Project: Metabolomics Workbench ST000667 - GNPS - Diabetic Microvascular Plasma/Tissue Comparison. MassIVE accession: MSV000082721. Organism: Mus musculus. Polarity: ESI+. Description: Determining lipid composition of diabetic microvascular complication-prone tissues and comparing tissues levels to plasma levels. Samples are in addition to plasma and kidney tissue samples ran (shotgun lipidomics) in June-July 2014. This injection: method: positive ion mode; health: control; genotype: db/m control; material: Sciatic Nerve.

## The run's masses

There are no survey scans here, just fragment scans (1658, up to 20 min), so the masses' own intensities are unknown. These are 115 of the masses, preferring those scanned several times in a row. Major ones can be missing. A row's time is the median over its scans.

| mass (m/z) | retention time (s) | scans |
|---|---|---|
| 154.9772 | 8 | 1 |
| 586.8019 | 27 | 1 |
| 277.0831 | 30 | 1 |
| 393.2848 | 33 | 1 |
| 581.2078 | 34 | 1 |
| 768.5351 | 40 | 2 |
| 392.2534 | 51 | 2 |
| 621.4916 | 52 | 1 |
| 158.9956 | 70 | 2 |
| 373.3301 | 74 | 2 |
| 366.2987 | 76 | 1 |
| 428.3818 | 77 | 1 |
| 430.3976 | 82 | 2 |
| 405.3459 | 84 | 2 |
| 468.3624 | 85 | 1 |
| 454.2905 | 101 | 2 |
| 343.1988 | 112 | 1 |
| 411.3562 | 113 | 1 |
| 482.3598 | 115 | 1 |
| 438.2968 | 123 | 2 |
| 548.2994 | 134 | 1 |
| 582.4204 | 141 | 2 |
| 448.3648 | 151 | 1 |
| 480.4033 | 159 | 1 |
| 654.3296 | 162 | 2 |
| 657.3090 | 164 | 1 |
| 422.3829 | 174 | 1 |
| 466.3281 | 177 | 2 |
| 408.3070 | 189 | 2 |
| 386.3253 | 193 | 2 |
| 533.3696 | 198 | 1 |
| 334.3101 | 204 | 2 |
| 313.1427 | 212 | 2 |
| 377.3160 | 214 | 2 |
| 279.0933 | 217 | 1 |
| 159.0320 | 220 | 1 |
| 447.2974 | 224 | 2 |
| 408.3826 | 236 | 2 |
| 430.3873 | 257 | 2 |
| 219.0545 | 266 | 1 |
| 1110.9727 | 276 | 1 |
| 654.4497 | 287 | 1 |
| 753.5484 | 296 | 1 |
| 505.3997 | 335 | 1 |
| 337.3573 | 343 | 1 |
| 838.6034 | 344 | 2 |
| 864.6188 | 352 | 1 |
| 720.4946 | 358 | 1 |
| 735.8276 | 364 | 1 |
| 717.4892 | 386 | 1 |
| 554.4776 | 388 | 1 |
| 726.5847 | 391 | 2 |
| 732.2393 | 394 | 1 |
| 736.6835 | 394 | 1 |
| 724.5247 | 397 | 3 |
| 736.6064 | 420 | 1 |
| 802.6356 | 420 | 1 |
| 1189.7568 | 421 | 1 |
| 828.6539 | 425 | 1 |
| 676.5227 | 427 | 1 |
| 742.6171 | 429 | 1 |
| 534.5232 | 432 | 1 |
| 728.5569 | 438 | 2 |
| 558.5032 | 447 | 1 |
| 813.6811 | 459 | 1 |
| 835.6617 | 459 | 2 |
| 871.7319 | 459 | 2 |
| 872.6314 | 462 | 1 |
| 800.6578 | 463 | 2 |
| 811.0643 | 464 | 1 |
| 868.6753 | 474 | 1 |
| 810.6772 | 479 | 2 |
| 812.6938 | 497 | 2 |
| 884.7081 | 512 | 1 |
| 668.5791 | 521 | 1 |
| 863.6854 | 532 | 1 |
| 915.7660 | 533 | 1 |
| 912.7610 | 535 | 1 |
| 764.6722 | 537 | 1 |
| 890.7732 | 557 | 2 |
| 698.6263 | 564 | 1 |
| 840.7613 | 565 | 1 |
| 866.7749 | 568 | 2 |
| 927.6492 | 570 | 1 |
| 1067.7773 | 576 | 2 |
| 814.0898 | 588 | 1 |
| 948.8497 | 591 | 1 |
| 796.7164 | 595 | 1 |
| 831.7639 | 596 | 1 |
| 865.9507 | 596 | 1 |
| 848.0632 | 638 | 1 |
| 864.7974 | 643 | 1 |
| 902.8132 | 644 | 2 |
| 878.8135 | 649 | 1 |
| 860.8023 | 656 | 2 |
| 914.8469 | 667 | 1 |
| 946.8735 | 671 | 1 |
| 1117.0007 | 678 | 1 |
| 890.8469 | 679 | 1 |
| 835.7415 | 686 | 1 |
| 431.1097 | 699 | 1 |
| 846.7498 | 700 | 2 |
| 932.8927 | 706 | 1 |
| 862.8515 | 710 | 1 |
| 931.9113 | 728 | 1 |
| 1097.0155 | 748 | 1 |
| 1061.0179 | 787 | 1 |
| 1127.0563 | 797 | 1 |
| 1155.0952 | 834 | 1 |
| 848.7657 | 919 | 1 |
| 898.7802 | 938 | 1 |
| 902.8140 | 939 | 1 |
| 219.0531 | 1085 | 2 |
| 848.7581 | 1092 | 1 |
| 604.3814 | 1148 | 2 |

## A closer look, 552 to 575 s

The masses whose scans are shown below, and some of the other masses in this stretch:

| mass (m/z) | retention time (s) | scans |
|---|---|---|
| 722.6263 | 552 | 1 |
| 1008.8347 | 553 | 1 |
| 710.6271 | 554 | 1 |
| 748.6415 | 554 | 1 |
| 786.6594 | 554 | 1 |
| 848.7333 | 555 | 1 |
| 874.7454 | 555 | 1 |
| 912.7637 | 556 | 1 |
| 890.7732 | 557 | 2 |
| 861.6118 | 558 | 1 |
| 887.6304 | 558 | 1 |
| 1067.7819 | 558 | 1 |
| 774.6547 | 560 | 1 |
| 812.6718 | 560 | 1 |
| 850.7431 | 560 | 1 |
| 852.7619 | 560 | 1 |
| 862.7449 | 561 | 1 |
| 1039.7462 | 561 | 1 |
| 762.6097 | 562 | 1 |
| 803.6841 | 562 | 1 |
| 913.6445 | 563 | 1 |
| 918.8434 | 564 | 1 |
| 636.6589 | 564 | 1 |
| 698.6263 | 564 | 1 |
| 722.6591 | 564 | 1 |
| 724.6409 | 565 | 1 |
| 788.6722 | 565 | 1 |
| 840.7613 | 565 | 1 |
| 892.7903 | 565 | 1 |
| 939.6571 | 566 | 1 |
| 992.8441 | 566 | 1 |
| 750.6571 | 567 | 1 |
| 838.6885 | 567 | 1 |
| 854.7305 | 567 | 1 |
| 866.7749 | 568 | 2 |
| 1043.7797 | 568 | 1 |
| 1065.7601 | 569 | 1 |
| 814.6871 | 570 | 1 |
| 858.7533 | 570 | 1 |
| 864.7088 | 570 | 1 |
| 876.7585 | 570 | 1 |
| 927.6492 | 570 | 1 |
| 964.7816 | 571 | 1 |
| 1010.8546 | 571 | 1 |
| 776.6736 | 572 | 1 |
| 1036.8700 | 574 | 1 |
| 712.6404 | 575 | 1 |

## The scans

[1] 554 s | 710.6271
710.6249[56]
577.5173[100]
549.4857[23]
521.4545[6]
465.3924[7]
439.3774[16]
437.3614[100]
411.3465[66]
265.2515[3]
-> Level 3: TG 40:1 | C43H80O6 | [M+NH4]+. Only the total of carbons and double bonds is known.
Peak formulas, by exact mass:
710.6249: C43H84NO6+ precursor
577.5173: C37H69O4+ loss of C6H15NO2
549.4857: C35H65O4+ loss of C8H19NO2
521.4545: C33H61O4+ loss of C10H23NO2
465.3924: C29H53O4+
439.3774: C27H51O4+
437.3614: C27H49O4+
411.3465: C25H47O4+

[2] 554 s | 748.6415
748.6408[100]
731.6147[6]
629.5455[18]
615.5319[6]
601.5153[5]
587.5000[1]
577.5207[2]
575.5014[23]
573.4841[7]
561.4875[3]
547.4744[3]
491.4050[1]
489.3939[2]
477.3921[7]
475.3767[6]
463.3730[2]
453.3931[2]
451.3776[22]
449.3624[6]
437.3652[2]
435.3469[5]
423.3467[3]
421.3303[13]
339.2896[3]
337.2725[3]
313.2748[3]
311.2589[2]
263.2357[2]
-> triacylglycerol; TG 43:3; C46H82O6; [M+NH4]+.
Peak formulas, by exact mass:
748.6408: C46H86NO6+ precursor
731.6147: C46H83O6+ loss of NH3
615.5319: C40H71O4+ loss of C6H15NO2
601.5153: C39H69O4+ loss of C7H17NO2
587.5000: C38H67O4+ loss of C8H19NO2
577.5207: C37H69O4+ loss of C9H17NO2
575.5014: C37H67O4+ loss of C9H19NO2
573.4841: C37H65O4+ loss of C9H21NO2
561.4875: C36H65O4+ loss of C10H21NO2
547.4744: C35H63O4+
489.3939: C31H53O4+
477.3921: C30H53O4+
475.3767: C30H51O4+
453.3931: C28H53O4+
451.3776: C28H51O4+
449.3624: C28H49O4+
437.3652: C27H49O4+
435.3469: C27H47O4+
423.3467: C26H47O4+
421.3303: C26H45O4+
339.2896: C21H39O3+
337.2725: C21H37O3+
313.2748: C19H37O3+
311.2589: C19H35O3+
263.2357: C18H31O+

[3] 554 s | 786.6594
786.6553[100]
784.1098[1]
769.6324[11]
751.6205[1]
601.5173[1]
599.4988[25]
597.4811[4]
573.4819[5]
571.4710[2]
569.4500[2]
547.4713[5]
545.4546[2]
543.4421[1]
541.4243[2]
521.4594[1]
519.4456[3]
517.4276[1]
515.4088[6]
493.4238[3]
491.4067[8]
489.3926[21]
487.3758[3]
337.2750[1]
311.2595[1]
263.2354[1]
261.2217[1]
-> [M+NH4]+ of TG 46:5, C49H84O6 (rule-based lipid annotation).
Peak formulas, by exact mass:
786.6553: C49H88NO6+ precursor
769.6324: C49H85O6+ loss of NH3
751.6205: C49H83O5+ loss of H2O + NH3
601.5173: C39H69O4+ loss of C10H19NO2
571.4710: C37H63O4+
547.4713: C35H63O4+
545.4546: C35H61O4+
541.4243: C35H57O4+
517.4276: C33H57O4+
515.4088: C33H55O4+
493.4238: C31H57O4+
491.4067: C31H55O4+
489.3926: C31H53O4+
487.3758: C31H51O4+
337.2750: C21H37O3+

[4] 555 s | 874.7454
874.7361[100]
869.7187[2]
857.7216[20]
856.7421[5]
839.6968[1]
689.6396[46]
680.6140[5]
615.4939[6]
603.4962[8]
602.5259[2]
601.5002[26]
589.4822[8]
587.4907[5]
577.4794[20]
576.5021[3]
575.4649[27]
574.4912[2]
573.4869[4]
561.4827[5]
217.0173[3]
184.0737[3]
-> Mass differences fit NH3 to 857.7216, H2O to 856.7421.

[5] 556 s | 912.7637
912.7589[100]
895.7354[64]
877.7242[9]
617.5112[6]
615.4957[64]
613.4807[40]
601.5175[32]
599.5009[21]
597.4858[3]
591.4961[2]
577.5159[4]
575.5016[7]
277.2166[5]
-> Best ion formula, uncertain: C57H102NO7+.
Peak formulas, by exact mass:
912.7589: C57H102NO7+ precursor
895.7354: C57H99O7+ loss of NH3
877.7242: C57H97O6+ loss of H2O + NH3
617.5112: C39H69O5+
615.4957: C39H67O5+
613.4807: C39H65O5+
601.5175: C39H69O4+
599.5009: C39H67O4+
597.4858: C39H65O4+
577.5159: C37H69O4+
575.5016: C37H67O4+
277.2166: C18H29O2+

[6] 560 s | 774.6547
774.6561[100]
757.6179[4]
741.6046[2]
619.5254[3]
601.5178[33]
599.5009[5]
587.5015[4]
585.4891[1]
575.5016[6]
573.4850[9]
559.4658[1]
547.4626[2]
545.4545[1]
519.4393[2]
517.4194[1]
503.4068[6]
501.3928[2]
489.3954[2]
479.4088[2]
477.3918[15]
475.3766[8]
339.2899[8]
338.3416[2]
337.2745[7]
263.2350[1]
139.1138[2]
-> triacylglycerol; TG 45:4; C48H84O6; [M+NH4]+. Only the total of carbons and double bonds is known.
Peak formulas, by exact mass:
774.6561: C48H88NO6+ precursor
601.5178: C39H69O4+ loss of C9H19NO2
599.5009: C39H67O4+ loss of C9H21NO2
587.5015: C38H67O4+ loss of C10H21NO2
585.4891: C38H65O4+ loss of C10H23NO2
575.5016: C37H67O4+ loss of C11H21NO2
573.4850: C37H65O4+
545.4545: C35H61O4+
519.4393: C33H59O4+
503.4068: C32H55O4+
501.3928: C32H53O4+
489.3954: C31H53O4+
479.4088: C30H55O4+
477.3918: C30H53O4+
475.3766: C30H51O4+
339.2899: C21H39O3+
338.3416: C22H44NO+
337.2745: C21H37O3+

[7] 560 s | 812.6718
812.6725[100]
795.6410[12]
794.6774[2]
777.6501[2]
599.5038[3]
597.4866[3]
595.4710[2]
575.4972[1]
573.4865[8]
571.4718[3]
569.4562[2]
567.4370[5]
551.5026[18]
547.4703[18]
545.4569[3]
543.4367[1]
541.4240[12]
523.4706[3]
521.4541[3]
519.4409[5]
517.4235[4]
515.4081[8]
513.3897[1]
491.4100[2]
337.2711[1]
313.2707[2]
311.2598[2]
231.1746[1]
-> Composition C51H90NO6+; not identified further. Estimated probability 0.94.
Peak formulas, by exact mass:
812.6725: C51H90NO6+ precursor
599.5038: C39H67O4+
597.4866: C39H65O4+
595.4710: C39H63O4+
573.4865: C37H65O4+
571.4718: C37H63O4+
569.4562: C37H61O4+
551.5026: C35H67O4+
547.4703: C35H63O4+
545.4569: C35H61O4+
541.4240: C35H57O4+
523.4706: C33H63O4+
521.4541: C33H61O4+
519.4409: C33H59O4+
517.4235: C33H57O4+
515.4081: C33H55O4+
491.4100: C31H55O4+
311.2598: C19H35O3+
231.1746: C16H23O+

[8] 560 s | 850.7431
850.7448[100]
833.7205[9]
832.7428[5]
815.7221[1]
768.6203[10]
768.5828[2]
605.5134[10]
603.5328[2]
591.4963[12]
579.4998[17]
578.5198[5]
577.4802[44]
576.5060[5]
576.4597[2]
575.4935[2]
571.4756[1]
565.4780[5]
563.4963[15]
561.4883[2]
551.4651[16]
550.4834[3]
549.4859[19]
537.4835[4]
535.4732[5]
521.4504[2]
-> Best ion formula, uncertain: C52H100NO7+.
Peak formulas, by exact mass:
850.7448: C52H100NO7+ precursor
833.7205: C52H97O7+ loss of NH3
832.7428: C52H98NO6+ loss of H2O
605.5134: C38H69O5+
603.5328: C39H71O4+
591.4963: C37H67O5+
579.4998: C36H67O5+
577.4802: C36H65O5+
561.4883: C36H65O4+
551.4651: C34H63O5+
550.4834: C34H64NO4+
549.4859: C35H65O4+
535.4732: C34H63O4+

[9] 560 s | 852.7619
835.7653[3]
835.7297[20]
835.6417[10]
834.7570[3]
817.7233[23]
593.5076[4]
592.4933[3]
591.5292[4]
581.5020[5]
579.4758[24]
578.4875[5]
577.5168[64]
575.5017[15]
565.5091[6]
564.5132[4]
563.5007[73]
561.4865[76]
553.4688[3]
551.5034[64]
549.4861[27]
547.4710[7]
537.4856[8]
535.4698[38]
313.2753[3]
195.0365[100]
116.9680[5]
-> Best ion formula, uncertain: C52H102NO7+. Estimated probability 0.76.
Peak formulas, by exact mass:
817.7233: C52H97O6+ loss of H2O + NH3
577.5168: C37H69O4+
563.5007: C36H67O4+
551.5034: C35H67O4+
549.4861: C35H65O4+
537.4856: C34H65O4+
535.4698: C34H63O4+

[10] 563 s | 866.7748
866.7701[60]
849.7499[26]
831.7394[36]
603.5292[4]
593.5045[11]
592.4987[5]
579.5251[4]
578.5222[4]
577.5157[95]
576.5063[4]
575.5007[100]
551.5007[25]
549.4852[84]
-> Formula only (level 4): C53H100O7, [M+NH4]+.
Peak formulas, by exact mass:
849.7499: C53H101O7+ loss of NH3
831.7394: C53H99O6+ loss of H2O + NH3
593.5045: C36H67NO5+•
577.5157: C37H69O4+
551.5007: C35H67O4+
549.4852: C35H65O4+

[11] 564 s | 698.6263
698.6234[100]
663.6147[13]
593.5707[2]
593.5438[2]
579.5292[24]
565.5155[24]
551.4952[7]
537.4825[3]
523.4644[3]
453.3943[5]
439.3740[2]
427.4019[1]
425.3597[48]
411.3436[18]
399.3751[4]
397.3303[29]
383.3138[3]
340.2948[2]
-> Formula only (level 4): ion C42H84NO6+; adduct uncertain.
Peak formulas, by exact mass:
698.6234: C42H84NO6+ precursor
565.5155: C36H69O4+ loss of C6H15NO2
453.3943: C28H53O4+
425.3597: C26H49O4+
397.3303: C24H45O4+
383.3138: C23H43O4+

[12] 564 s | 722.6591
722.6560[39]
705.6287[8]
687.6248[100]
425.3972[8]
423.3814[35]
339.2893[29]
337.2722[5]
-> Fragments are those of a diacylglycerol. Mass fits DG 18:1_24:1, C45H84O5, as [M+NH4]+.
Peak formulas, by exact mass:
687.6248: C45H83O4+ loss of H2O + NH3
425.3972: C27H53O3+
423.3814: C27H51O3+
339.2893: C21H39O3+
337.2722: C21H37O3+

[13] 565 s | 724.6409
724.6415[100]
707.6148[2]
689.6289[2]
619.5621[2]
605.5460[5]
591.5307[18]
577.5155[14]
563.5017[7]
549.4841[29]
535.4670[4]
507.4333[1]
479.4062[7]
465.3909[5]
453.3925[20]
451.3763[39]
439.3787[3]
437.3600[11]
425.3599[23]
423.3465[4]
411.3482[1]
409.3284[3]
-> Lipid: TG 41:1 (C44H82O6, [M+NH4]+).
Peak formulas, by exact mass:
724.6415: C44H86NO6+ precursor
707.6148: C44H83O6+ loss of NH3
619.5621: C40H75O4+ loss of C4H11NO2
577.5155: C37H69O4+ loss of C7H17NO2
563.5017: C36H67O4+ loss of C8H19NO2
549.4841: C35H65O4+ loss of C9H21NO2
465.3909: C29H53O4+
453.3925: C28H53O4+
451.3763: C28H51O4+
439.3787: C27H51O4+
437.3600: C27H49O4+
425.3599: C26H49O4+
423.3465: C26H47O4+

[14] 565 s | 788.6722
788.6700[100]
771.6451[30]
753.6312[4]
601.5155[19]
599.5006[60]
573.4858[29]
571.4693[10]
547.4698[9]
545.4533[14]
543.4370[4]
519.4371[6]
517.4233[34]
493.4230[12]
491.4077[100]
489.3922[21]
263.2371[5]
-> Lipid: TG 46:4 (C49H86O6, [M+NH4]+).
Peak formulas, by exact mass:
788.6700: C49H90NO6+ precursor
771.6451: C49H87O6+ loss of NH3
601.5155: C39H69O4+ loss of C10H21NO2
599.5006: C39H67O4+ loss of C10H23NO2
573.4858: C37H65O4+
571.4693: C37H63O4+
547.4698: C35H63O4+
545.4533: C35H61O4+
517.4233: C33H57O4+
493.4230: C31H57O4+
491.4077: C31H55O4+
489.3922: C31H53O4+
263.2371: C18H31O+

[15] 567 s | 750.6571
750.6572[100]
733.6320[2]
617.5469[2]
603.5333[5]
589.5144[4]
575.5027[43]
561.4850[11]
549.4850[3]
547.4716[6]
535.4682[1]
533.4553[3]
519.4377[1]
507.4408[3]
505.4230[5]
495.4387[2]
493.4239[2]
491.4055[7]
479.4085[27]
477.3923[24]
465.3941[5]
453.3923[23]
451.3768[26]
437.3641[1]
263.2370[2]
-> [M+NH4]+ of TG 43:2, C46H84O6 (rule-based lipid annotation). Only the total of carbons and double bonds is known.
Peak formulas, by exact mass:
750.6572: C46H88NO6+ precursor
733.6320: C46H85O6+ loss of NH3
617.5469: C40H73O4+ loss of C6H15NO2
603.5333: C39H71O4+ loss of C7H17NO2
575.5027: C37H67O4+ loss of C9H21NO2
561.4850: C36H65O4+ loss of C10H23NO2
549.4850: C35H65O4+
547.4716: C35H63O4+
533.4553: C34H61O4+
507.4408: C32H59O4+
505.4230: C32H57O4+
493.4239: C31H57O4+
479.4085: C30H55O4+
477.3923: C30H53O4+
465.3941: C29H53O4+
453.3923: C28H53O4+
451.3768: C28H51O4+

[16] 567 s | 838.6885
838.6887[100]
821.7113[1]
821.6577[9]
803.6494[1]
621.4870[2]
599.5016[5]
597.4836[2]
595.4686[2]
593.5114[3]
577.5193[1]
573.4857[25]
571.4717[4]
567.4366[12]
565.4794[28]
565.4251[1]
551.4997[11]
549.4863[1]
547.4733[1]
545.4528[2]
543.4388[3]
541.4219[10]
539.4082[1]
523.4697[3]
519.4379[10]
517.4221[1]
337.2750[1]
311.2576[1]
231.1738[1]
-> Composition C53H92NO6+; not identified further. Estimated probability 0.92.
Peak formulas, by exact mass:
838.6887: C53H92NO6+ precursor
803.6494: C53H87O5+ loss of H2O + NH3
621.4870: C41H65O4+
599.5016: C39H67O4+
595.4686: C39H63O4+
593.5114: C37H69O5+
573.4857: C37H65O4+
571.4717: C37H63O4+
565.4794: C35H65O5+
565.4251: C37H57O4+
551.4997: C35H67O4+
545.4528: C35H61O4+
543.4388: C35H59O4+
541.4219: C35H57O4+
523.4697: C33H63O4+
519.4379: C33H59O4+
337.2750: C21H37O3+
311.2576: C19H35O3+

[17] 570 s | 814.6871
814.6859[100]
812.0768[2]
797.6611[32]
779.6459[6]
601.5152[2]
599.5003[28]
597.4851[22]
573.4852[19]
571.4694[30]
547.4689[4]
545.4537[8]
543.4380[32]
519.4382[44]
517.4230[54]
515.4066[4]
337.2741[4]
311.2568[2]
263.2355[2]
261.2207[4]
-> Lipid: TG 48:5 (C51H88O6, [M+NH4]+).
Peak formulas, by exact mass:
814.6859: C51H92NO6+ precursor
797.6611: C51H89O6+ loss of NH3
599.5003: C39H67O4+
597.4851: C39H65O4+
573.4852: C37H65O4+
571.4694: C37H63O4+
547.4689: C35H63O4+
545.4537: C35H61O4+
543.4380: C35H59O4+
519.4382: C33H59O4+
517.4230: C33H57O4+
515.4066: C33H55O4+
337.2741: C21H37O3+
311.2568: C19H35O3+
263.2355: C18H31O+
261.2207: C18H29O+

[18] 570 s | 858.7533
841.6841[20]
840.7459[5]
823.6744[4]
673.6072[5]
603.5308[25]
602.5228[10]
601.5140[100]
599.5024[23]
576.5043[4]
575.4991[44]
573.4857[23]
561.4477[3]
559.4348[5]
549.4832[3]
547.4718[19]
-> triacylglycerol; TG 51:4; C54H96O6; [M+NH4]+.
Peak formulas, by exact mass:
840.7459: C54H98NO5+ loss of H2O
603.5308: C39H71O4+
599.5024: C39H67O4+
573.4857: C37H65O4+
559.4348: C35H59O5+
547.4718: C35H63O4+

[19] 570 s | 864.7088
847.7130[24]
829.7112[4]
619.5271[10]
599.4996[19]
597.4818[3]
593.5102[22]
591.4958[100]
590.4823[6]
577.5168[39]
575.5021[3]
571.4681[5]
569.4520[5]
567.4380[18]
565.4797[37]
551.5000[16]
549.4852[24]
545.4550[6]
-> Best ion formula, uncertain: C55H94NO6+.
Peak formulas, by exact mass:
619.5271: C39H71O5+
599.4996: C39H67O4+
593.5102: C37H69O5+
591.4958: C37H67O5+
577.5168: C37H69O4+
567.4380: C37H59O4+
565.4797: C35H65O5+
551.5000: C35H67O4+
549.4852: C35H65O4+
545.4550: C35H61O4+

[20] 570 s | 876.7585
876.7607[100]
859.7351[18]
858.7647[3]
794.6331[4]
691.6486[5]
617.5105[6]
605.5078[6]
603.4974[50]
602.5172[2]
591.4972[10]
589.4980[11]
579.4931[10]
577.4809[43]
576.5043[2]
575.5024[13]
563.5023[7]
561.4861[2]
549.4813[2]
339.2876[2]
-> Ion C54H102NO7+, likely [M+NH4]+ of C54H98O7; structure open. Estimated probability 0.93.
Peak formulas, by exact mass:
876.7607: C54H102NO7+ precursor
859.7351: C54H99O7+ loss of NH3
617.5105: C39H69O5+
603.4974: C38H67O5+
591.4972: C37H67O5+
577.4809: C36H65O5+
575.5024: C37H67O4+
563.5023: C36H67O4+
561.4861: C36H65O4+

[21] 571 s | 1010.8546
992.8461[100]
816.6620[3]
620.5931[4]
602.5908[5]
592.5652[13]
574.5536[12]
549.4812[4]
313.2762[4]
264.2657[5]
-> Ion C60H116NO10+, likely [M+H]+ of C60H115NO10; structure open. Estimated probability 0.96. Class: Sphingolipids.
Peak formulas, by exact mass:
992.8461: C60H114NO9+ loss of H2O
602.5908: C40H76NO2+
592.5652: C38H74NO3+
574.5536: C38H72NO2+
Chance of each structure for C60H115NO10 [M+H]+:
27% CCCCCCCCCCCCCC=CC(O)C(COC1OC(CO)C(O)C(O)C1OC(=O)CCCCCCCCCCCCCCC)NC(=O)C(O)CCCCCCCCCCCCCCCCCC
3% CCCCCCCCCCCC=CC(O)C(COC1OC(CO)C(O)C(O)C1OC(=O)CCCCCCCCCCCCCCC)NC(=O)C(O)CCCCCCCCCCCCCCCCCCCC
70% not listed

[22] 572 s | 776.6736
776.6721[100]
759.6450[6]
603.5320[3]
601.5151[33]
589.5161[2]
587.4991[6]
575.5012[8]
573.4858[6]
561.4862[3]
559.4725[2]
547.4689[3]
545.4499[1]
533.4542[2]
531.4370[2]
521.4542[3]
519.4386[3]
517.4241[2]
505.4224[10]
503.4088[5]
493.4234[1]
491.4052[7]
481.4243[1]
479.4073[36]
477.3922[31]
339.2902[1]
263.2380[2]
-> [M+NH4]+ of TG 45:3, C48H86O6 (rule-based lipid annotation).
Peak formulas, by exact mass:
776.6721: C48H90NO6+ precursor
759.6450: C48H87O6+ loss of NH3
603.5320: C39H71O4+ loss of C9H19NO2
601.5151: C39H69O4+ loss of C9H21NO2
589.5161: C38H69O4+ loss of C10H21NO2
575.5012: C37H67O4+
573.4858: C37H65O4+
561.4862: C36H65O4+
559.4725: C36H63O4+
547.4689: C35H63O4+
533.4542: C34H61O4+
521.4542: C33H61O4+
519.4386: C33H59O4+
517.4241: C33H57O4+
505.4224: C32H57O4+
503.4088: C32H55O4+
479.4073: C30H55O4+
477.3922: C30H53O4+
263.2380: C18H31O+

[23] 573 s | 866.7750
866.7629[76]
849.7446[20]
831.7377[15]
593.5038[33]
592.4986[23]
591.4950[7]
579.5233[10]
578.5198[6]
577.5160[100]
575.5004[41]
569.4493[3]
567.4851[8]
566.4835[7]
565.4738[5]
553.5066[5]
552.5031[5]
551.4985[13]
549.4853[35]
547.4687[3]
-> Composition C53H104NO7+; not identified further. Estimated probability 0.91. Class: Glycerolipids.
Peak formulas, by exact mass:
593.5038: C36H67NO5+•
577.5160: C37H69O4+
549.4853: C35H65O4+

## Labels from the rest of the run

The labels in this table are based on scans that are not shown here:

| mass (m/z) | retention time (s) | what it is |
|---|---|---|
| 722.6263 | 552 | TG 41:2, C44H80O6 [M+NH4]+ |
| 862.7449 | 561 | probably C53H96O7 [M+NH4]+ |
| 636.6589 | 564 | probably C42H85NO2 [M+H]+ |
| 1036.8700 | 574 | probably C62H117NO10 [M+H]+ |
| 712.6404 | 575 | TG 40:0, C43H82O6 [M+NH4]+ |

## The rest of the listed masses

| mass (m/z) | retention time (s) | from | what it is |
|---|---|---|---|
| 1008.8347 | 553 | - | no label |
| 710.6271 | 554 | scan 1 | TG 40:1, C43H80O6 [M+NH4]+ |
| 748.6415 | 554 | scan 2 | TG 43:3, C46H82O6 [M+NH4]+ |
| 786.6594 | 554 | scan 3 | TG 46:5, C49H84O6 [M+NH4]+ |
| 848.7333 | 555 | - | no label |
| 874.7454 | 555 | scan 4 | no label |
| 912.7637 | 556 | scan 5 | tentatively C57H102NO7+ |
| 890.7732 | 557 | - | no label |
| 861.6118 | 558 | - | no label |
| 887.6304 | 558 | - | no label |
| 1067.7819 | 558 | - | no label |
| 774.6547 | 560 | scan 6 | TG 45:4, C48H84O6 [M+NH4]+ |
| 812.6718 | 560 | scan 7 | C51H90NO6+ |
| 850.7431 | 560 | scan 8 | tentatively C52H100NO7+ |
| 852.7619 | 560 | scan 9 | tentatively C52H102NO7+ |
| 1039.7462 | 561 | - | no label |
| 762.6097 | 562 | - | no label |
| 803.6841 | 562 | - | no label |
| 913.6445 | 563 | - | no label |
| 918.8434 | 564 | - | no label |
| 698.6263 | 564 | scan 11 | C42H84NO6+ |
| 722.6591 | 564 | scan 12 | DG 18:1_24:1, C45H84O5 [M+NH4]+ |
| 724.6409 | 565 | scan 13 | TG 41:1, C44H82O6 [M+NH4]+ |
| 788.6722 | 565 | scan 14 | TG 46:4, C49H86O6 [M+NH4]+ |
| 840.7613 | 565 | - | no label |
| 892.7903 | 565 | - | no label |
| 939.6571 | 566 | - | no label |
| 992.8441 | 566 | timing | probably [M+H-H2O]+ of the molecule that gives 1010.8546 (C60H115NO10) |
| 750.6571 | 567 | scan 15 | TG 43:2, C46H84O6 [M+NH4]+ |
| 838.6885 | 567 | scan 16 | C53H92NO6+ |
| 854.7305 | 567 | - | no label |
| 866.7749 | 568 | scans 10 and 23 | probably C53H100O7 [M+NH4]+ |
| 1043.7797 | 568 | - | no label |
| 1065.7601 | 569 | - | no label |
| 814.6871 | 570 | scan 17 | TG 48:5, C51H88O6 [M+NH4]+ |
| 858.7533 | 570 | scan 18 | TG 51:4, C54H96O6 [M+NH4]+ |
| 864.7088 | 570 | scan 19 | tentatively C55H94NO6+ |
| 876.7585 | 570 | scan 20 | probably C54H98O7 [M+NH4]+ |
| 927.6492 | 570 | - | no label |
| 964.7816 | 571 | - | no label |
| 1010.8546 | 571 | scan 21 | probably C60H115NO10 [M+H]+ |
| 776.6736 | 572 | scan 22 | TG 45:3, C48H86O6 [M+NH4]+ |

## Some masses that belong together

- At 571 s, 2 masses probably come from one molecule, C60H115NO10: 1010.8546 [M+H]+ and 992.8441 [M+H-H2O]+.